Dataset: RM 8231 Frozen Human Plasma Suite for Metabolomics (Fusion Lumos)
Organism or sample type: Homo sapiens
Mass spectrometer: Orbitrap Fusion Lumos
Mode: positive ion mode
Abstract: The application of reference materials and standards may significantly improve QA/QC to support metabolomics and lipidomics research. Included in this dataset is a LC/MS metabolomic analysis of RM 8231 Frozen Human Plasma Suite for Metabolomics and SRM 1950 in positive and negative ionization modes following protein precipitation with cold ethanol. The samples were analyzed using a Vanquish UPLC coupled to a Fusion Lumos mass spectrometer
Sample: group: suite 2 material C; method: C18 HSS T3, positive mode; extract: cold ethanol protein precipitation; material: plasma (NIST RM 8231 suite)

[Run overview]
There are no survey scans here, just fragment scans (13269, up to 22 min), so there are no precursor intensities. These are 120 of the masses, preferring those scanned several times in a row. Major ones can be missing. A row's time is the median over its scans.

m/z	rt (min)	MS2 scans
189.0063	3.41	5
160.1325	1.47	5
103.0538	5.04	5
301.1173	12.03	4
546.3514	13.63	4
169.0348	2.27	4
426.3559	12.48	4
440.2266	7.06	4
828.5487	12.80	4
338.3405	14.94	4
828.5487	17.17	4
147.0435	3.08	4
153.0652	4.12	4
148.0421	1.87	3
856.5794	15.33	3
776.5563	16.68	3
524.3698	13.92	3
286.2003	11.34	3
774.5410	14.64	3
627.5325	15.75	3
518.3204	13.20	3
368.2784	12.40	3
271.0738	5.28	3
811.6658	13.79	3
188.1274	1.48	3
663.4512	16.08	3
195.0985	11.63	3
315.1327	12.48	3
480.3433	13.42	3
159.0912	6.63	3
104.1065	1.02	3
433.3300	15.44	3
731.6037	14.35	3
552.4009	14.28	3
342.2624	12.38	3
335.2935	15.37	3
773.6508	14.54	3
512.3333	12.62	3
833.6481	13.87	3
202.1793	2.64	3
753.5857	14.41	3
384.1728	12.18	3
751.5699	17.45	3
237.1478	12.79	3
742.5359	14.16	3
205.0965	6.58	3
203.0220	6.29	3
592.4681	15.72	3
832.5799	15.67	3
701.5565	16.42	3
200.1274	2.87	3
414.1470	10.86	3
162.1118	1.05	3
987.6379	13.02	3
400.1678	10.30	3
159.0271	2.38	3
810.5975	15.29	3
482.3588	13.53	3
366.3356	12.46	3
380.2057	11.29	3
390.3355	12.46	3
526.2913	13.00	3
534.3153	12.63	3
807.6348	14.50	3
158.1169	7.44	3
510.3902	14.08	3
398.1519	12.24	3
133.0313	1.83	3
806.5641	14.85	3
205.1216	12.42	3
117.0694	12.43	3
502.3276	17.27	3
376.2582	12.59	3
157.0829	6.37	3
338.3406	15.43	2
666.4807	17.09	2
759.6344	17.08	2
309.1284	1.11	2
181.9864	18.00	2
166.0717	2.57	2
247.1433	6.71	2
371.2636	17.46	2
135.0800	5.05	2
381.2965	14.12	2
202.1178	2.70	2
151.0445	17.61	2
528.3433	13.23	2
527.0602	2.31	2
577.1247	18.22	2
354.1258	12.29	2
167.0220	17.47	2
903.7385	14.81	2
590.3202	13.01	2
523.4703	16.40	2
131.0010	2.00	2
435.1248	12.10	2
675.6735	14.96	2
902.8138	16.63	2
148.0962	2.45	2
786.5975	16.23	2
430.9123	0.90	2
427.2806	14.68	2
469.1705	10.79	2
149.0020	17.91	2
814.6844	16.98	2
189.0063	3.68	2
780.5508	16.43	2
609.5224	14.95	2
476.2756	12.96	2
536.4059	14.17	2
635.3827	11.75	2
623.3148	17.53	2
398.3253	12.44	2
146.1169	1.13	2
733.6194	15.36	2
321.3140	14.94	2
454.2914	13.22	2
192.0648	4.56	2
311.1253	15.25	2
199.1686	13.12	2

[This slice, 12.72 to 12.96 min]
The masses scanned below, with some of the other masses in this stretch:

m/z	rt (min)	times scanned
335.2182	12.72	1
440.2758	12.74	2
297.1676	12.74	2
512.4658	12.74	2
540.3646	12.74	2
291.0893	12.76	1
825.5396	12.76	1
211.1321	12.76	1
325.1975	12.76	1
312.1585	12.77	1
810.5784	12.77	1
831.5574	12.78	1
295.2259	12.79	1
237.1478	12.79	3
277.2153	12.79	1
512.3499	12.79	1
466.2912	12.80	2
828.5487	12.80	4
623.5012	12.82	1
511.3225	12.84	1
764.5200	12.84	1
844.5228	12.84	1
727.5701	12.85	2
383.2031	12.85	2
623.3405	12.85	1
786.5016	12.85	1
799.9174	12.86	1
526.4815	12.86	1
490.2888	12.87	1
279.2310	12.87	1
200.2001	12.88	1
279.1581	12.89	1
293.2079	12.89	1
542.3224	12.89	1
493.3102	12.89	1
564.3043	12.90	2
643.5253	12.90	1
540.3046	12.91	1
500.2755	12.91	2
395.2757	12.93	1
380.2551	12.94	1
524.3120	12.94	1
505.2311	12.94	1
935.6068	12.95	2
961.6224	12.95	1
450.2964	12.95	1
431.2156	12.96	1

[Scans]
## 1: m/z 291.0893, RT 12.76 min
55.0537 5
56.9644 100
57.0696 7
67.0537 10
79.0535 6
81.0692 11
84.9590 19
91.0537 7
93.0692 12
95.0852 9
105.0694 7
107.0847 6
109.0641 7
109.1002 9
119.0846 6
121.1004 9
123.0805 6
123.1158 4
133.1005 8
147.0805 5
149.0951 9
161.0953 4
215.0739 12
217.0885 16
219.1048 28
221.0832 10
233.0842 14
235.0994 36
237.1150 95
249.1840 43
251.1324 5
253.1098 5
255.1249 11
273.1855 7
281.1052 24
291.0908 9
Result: Probably not a sample metabolite as such: calcium adduct ion, CaC14H19O4+.

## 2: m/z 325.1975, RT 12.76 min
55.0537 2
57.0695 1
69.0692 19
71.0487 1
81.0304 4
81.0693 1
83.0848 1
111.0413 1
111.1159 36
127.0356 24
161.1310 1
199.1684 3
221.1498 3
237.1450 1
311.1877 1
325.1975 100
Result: C16H30NaO5+; most likely C16H30O5 as [M+Na]+. No structure assigned. Likely class: Carboxylic acids and derivatives.
Peaks: 325.1975: C16H30NaO5+ precursor; 237.1450: C12H22NaO3+; 221.1498: C12H22NaO2+; 199.1684: C12H23O2+; 127.0356: C4H8NaO3+; 111.1159: C8H15+; 81.0304: C3H6NaO+; 69.0692: C5H9+; 55.0537: C4H7+

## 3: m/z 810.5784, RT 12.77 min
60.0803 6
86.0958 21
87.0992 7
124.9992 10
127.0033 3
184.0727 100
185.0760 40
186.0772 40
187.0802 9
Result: By mass alone: 86.0958 C5H12N+, 60.0803 C3H10N+. No formula scored well. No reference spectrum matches.

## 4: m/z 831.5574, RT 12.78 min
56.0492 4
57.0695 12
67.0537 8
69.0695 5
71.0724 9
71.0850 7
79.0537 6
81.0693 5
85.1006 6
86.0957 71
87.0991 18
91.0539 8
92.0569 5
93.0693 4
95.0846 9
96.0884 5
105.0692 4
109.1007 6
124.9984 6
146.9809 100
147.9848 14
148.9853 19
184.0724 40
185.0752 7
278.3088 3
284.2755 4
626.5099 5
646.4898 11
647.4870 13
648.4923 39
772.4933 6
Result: By mass alone: 109.1007 C8H13+, 95.0846 C7H11+, 91.0539 C7H7+, 86.0957 C5H12N+, 85.1006 C6H13+, 81.0693 C6H9+, 79.0537 C6H7+, 71.0850 C5H11+, 67.0537 C5H7+, 57.0695 C4H9+. No formula scored well. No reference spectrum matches.

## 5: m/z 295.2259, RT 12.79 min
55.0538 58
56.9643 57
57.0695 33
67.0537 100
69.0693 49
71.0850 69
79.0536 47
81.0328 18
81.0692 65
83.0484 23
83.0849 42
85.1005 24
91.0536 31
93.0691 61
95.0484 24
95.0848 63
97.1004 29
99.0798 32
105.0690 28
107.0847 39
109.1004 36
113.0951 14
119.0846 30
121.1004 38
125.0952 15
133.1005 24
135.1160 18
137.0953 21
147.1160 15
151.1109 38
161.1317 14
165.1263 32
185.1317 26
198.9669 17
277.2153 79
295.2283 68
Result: FA 18:3;O, C18H30O3, [M+H]+ (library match).
Peaks: 165.1263: C11H17O+; 161.1317: C12H17+; 151.1109: C10H15O+; 147.1160: C11H15+; 137.0953: C9H13O+; 135.1160: C10H15+; 133.1005: C10H13+; 125.0952: C8H13O+; 121.1004: C9H13+; 119.0846: C9H11+; 113.0951: C7H13O+; 109.1004: C8H13+; 107.0847: C8H11+; 105.0690: C8H9+; 99.0798: C6H11O+; 97.1004: C7H13+; 95.0848: C7H11+; 95.0484: C6H7O+; 93.0691: C7H9+; 91.0536: C7H7+; 85.1005: C6H13+; 83.0849: C6H11+; 83.0484: C5H7O+; 81.0692: C6H9+; 81.0328: C5H5O+; 79.0536: C6H7+; 71.0850: C5H11+; 69.0693: C5H9+; 67.0537: C5H7+; 57.0695: C4H9+; 55.0538: C4H7+

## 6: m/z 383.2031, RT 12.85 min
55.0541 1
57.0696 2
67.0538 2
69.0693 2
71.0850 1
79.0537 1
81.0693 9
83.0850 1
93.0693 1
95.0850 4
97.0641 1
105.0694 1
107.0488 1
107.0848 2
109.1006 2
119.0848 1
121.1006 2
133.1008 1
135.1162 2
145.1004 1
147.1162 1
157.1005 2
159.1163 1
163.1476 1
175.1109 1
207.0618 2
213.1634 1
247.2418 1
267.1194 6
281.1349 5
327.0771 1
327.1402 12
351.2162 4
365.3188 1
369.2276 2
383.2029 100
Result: Composition C18H32NaO7+; not identified further. Likely class: Carboxylic acids and derivatives. A better scan would help confirm this.
Peaks: 383.2029: C18H32NaO7+ precursor; 281.1349: C13H22NaO5+; 267.1194: C12H20NaO5+; 207.0618: C9H12NaO4+; 175.1109: C12H15O+; 163.1476: C12H19+; 159.1163: C12H15+; 157.1005: C12H13+; 147.1162: C11H15+; 145.1004: C11H13+; 135.1162: C10H15+; 133.1008: C10H13+; 121.1006: C9H13+; 119.0848: C9H11+; 109.1006: C8H13+; 107.0848: C8H11+; 107.0488: C7H7O+; 105.0694: C8H9+; 97.0641: C6H9O+; 95.0850: C7H11+; 93.0693: C7H9+; 83.0850: C6H11+; 81.0693: C6H9+; 79.0537: C6H7+; 71.0850: C5H11+; 69.0693: C5H9+; 67.0538: C5H7+; 57.0696: C4H9+; 55.0541: C4H7+

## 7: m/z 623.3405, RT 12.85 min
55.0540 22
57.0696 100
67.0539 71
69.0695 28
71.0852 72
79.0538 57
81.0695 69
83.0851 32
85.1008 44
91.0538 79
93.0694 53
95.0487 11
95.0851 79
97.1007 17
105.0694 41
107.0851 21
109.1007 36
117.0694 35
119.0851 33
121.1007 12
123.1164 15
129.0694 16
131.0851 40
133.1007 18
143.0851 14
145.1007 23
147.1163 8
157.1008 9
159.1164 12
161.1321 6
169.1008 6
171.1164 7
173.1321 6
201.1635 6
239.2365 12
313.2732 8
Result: Composition C33H51O11+; not identified further. Likely class: Steroids and steroid derivatives. A better scan would help confirm this.
Peaks: 173.1321: C13H17+; 171.1164: C13H15+; 169.1008: C13H13+; 161.1321: C12H17+; 159.1164: C12H15+; 157.1008: C12H13+; 147.1163: C11H15+; 145.1007: C11H13+; 143.0851: C11H11+; 133.1007: C10H13+; 131.0851: C10H11+; 129.0694: C10H9+; 123.1164: C9H15+; 121.1007: C9H13+; 119.0851: C9H11+; 117.0694: C9H9+; 109.1007: C8H13+; 107.0851: C8H11+; 105.0694: C8H9+; 97.1007: C7H13+; 95.0851: C7H11+; 95.0487: C6H7O+; 93.0694: C7H9+; 91.0538: C7H7+; 85.1008: C6H13+; 83.0851: C6H11+; 81.0695: C6H9+; 79.0538: C6H7+; 71.0852: C5H11+; 69.0695: C5H9+; 67.0539: C5H7+; 57.0696: C4H9+; 55.0540: C4H7+

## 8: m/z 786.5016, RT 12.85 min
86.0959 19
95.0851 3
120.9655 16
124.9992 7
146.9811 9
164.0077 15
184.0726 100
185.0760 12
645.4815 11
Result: Tentative composition C43H74NNaO8P+. Likely class: Glycerophospholipids.
Peaks: 164.0077: C2H8NNaO4P+; 146.9811: C2H5NaO4P+; 86.0959: C5H12N+

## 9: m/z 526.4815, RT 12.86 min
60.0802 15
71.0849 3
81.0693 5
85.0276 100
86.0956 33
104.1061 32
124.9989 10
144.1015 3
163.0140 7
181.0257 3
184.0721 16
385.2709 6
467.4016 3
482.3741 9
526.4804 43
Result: Composition C32H64NO4+; not identified further. Likely class: Fatty Acyls.
Peaks: 526.4804: C32H64NO4+ precursor; 104.1061: C5H14NO+; 86.0956: C5H12N+; 85.0276: C4H5O2+; 81.0693: C6H9+; 60.0802: C3H10N+

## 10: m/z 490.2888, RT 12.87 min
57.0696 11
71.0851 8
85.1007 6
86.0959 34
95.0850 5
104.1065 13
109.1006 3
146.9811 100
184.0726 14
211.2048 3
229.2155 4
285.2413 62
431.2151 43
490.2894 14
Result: Tentatively the lipid LPC 14:0 (C22H46NO7P, [M+Na]+).
Peaks: 490.2894: C22H46NNaO7P+ precursor; 431.2151: C19H37NaO7P+; 285.2413: C17H33O3+; 146.9811: C2H5NaO4P+; 104.1065: C5H14NO+; 95.0850: C7H11+; 86.0959: C5H12N+; 85.1007: C6H13+; 71.0851: C5H11+; 57.0696: C4H9+

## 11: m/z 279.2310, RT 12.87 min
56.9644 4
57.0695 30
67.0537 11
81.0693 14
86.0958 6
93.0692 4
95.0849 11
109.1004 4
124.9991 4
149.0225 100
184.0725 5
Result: Composition C18H31O2+; not identified further. Much of the strong signal is not assigned to this ion.

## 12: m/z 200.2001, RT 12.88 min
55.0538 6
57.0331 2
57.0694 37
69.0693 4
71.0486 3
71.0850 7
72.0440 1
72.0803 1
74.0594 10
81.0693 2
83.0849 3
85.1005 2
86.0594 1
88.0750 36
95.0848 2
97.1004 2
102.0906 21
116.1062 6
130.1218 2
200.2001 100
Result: [M+H]+ of C12H25NO; probably Dodecanamide, CCCCCCCCCCCC(N)=O or a near isomer.
Peaks: 200.2001: C12H26NO+ precursor; 130.1218: C7H16NO+; 116.1062: C6H14NO+; 102.0906: C5H12NO+; 97.1004: C7H13+; 95.0848: C7H11+; 88.0750: C4H10NO+; 85.1005: C6H13+; 83.0849: C6H11+; 81.0693: C6H9+; 74.0594: C3H8NO+; 71.0850: C5H11+; 71.0486: C4H7O+; 69.0693: C5H9+; 57.0694: C4H9+; 57.0331: C3H5O+; 55.0538: C4H7+

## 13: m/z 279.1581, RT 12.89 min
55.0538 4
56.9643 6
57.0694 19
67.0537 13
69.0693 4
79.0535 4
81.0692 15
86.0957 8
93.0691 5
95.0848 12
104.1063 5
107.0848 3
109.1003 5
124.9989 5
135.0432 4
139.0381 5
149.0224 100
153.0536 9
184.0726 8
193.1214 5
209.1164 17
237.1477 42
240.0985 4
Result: C16H23O4+; most likely C16H22O4 as [M+H]+. No structure assigned. Likely class: Benzene and substituted derivatives.
Ranked candidates for C16H22O4 [M+H]+: Dibutyl phthalate, CCCCOC(=O)c1ccccc1C(=O)OCCCC, p=0.20; Diisobutyl phthalate, CC(C)COC(=O)c1ccccc1C(=O)OCC(C)C, p=0.05; something else, p=0.75
Peaks: 237.1477: C14H21O3+; 209.1164: C12H17O3+; 193.1214: C12H17O2+; 153.0536: C8H9O3+; 149.0224: C8H5O3+; 139.0381: C7H7O3+; 109.1003: C8H13+; 95.0848: C7H11+; 93.0691: C7H9+; 81.0692: C6H9+; 67.0537: C5H7+; 57.0694: C4H9+

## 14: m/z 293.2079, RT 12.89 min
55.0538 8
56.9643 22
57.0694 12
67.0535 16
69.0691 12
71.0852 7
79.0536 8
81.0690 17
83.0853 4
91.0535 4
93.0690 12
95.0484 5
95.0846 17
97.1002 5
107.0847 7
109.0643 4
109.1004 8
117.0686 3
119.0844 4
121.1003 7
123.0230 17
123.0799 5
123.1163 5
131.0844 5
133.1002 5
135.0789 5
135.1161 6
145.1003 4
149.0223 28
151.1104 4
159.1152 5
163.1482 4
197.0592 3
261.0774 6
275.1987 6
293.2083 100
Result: Tentative composition C16H30NaO3+. Another ion of the same compound would help confirm this.
Peaks: 293.2083: C16H30NaO3+ precursor; 159.1152: C12H15+; 151.1104: C10H15O+; 145.1003: C11H13+; 135.1161: C10H15+; 135.0789: C9H11O+; 133.1002: C10H13+; 131.0844: C10H11+; 123.1163: C9H15+; 123.0799: C8H11O+; 121.1003: C9H13+; 119.0844: C9H11+; 117.0686: C9H9+; 109.1004: C8H13+; 109.0643: C7H9O+; 107.0847: C8H11+; 97.1002: C7H13+; 95.0846: C7H11+; 95.0484: C6H7O+; 93.0690: C7H9+; 91.0535: C7H7+; 83.0853: C6H11+; 81.0690: C6H9+; 79.0536: C6H7+; 71.0852: C5H11+; 69.0691: C5H9+; 67.0535: C5H7+; 57.0694: C4H9+; 55.0538: C4H7+

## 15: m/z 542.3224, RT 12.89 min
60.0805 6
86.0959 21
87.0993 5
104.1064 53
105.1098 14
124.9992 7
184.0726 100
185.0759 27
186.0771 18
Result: Level 3: LPC 20:5 | C28H48NO7P | [M+H]+.
Peaks: 184.0726: C5H15NO4P+; 124.9992: C2H6O4P+; 104.1064: C5H14NO+; 86.0959: C5H12N+; 60.0805: C3H10N+

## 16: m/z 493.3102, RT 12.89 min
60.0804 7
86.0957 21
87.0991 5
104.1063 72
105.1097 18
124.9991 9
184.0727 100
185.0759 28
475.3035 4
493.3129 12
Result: Tentatively the lipid LPC 16:2 (C24H46NO7P, [M+H]+). What was isolated is the M+1 isotope of that ion.

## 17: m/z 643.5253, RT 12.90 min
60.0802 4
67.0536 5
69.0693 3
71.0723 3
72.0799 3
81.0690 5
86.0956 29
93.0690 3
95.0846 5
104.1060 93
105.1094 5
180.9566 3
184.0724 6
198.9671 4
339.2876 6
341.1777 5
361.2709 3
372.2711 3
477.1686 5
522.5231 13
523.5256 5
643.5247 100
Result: By mass alone: 104.1060 C5H14NO+, 95.0846 C7H11+, 86.0956 C5H12N+, 81.0690 C6H9+, 67.0536 C5H7+. Possible markers: 104.1060 (choline). No formula scored well. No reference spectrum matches.

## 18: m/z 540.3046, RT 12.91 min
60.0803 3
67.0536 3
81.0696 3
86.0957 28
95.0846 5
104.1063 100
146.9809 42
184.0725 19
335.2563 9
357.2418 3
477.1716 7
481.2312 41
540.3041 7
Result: Tentatively the lipid LPC 18:3 (C26H48NO7P, [M+Na]+).
Peaks: 540.3041: C26H48NNaO7P+ precursor; 335.2563: C21H35O3+; 146.9809: C2H5NaO4P+; 104.1063: C5H14NO+; 95.0846: C7H11+; 86.0957: C5H12N+

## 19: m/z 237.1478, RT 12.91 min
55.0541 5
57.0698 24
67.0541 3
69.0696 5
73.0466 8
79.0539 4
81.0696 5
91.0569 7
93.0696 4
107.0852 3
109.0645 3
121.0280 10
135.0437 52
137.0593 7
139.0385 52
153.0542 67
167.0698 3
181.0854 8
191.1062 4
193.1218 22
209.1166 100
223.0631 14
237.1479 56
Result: Composition C14H21O3+; not identified further. May be an in-source fragment.
Peaks: 237.1479: C14H21O3+ precursor; 209.1166: C12H17O3+; 193.1218: C12H17O2+; 181.0854: C10H13O3+; 153.0542: C8H9O3+; 139.0385: C7H7O3+; 137.0593: C8H9O2+; 135.0437: C8H7O2+; 121.0280: C7H5O2+; 81.0696: C6H9+; 79.0539: C6H7+; 69.0696: C5H9+; 57.0698: C4H9+; 55.0541: C4H7+

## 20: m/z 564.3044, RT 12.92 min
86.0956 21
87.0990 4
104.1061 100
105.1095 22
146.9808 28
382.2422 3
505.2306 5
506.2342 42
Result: Elutes with scan 15, and the two masses fit one molecule, C28H48NO7P, as [M+H]+ there and [M+Na]+ here. Tentatively the lipid LPC 20:5 (C28H48NO7P, [M+Na]+).
Peaks: 146.9808: C2H5NaO4P+; 104.1061: C5H14NO+; 86.0956: C5H12N+

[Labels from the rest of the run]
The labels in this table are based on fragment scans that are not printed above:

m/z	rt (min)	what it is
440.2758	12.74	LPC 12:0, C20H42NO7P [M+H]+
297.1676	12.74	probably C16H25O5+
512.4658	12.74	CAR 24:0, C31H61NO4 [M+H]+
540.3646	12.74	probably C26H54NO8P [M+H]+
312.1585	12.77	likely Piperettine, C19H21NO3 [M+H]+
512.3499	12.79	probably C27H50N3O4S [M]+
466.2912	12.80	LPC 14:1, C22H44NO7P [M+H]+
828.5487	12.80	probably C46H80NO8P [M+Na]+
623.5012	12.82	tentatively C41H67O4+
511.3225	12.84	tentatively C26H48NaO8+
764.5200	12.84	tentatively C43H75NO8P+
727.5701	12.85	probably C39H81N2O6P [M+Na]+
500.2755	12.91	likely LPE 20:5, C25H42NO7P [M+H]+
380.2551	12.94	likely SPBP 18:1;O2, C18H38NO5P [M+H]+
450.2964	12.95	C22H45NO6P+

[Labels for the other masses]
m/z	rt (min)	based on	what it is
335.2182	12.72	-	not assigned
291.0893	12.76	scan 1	probably a calcium adduct ion
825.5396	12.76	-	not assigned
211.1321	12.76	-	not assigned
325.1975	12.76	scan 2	probably C16H30O5 [M+Na]+
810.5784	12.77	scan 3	not assigned
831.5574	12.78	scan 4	not assigned
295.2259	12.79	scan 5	putatively FA 18:3;O, C18H30O3 [M+H]+
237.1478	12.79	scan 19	C14H21O3+
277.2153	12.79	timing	probably [M+H-H2O]+ of the molecule that gives 295.2259 (putatively FA 18:3;O)
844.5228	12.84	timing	probably [M+K]+ of the molecule that gives 828.5487 (C46H80NO8P)
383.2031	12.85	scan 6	probably C18H32NaO7+
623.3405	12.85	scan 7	probably C33H51O11+
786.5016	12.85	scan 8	tentatively C43H74NNaO8P+
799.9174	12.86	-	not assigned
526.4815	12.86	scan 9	C32H64NO4+
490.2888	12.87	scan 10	tentatively LPC 14:0, C22H46NO7P [M+Na]+
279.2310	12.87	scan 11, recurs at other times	probably C18H31O2+ (the spectrum may be mixed) (perhaps background, or a peak's tail)
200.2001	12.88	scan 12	likely Dodecanamide or an isomer, C12H25NO [M+H]+, usually a lab contaminant
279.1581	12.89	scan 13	probably C16H22O4 [M+H]+
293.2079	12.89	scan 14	tentatively C16H30NaO3+
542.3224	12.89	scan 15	LPC 20:5, C28H48NO7P [M+H]+
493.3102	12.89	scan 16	perhaps an isotope peak of C24H47NO7P+
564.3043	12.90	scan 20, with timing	probably [M+Na]+ of the molecule that gives 542.3224 (LPC 20:5)
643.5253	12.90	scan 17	not assigned
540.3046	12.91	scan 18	tentatively LPC 18:3, C26H48NO7P [M+Na]+
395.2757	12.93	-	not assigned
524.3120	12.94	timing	probably [M+H-H2O]+ of the molecule that gives 542.3224 (LPC 20:5)
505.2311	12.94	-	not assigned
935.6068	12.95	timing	probably [2M+H]+ of the molecule that gives 490.2888 (tentatively LPC 14:0)
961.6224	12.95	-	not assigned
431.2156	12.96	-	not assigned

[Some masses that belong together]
- At 12.79 min, 2 masses probably come from one molecule, putatively FA 18:3;O (C18H30O3): 295.2259 [M+H]+ and 277.2153 [M+H-H2O]+.
- At 12.80 min, 2 masses probably come from one molecule, C46H80NO8P: 828.5487 [M+Na]+ and 844.5228 [M+K]+.
- At 12.87 min, 2 masses probably come from one molecule, tentatively LPC 14:0 (C22H46NO7P): 490.2888 [M+Na]+ and 935.6068 [2M+H]+.
- At 12.89 min, 3 masses probably come from one molecule, LPC 20:5 (C28H48NO7P): 542.3224 [M+H]+, 564.3043 [M+Na]+ and 524.3120 [M+H-H2O]+.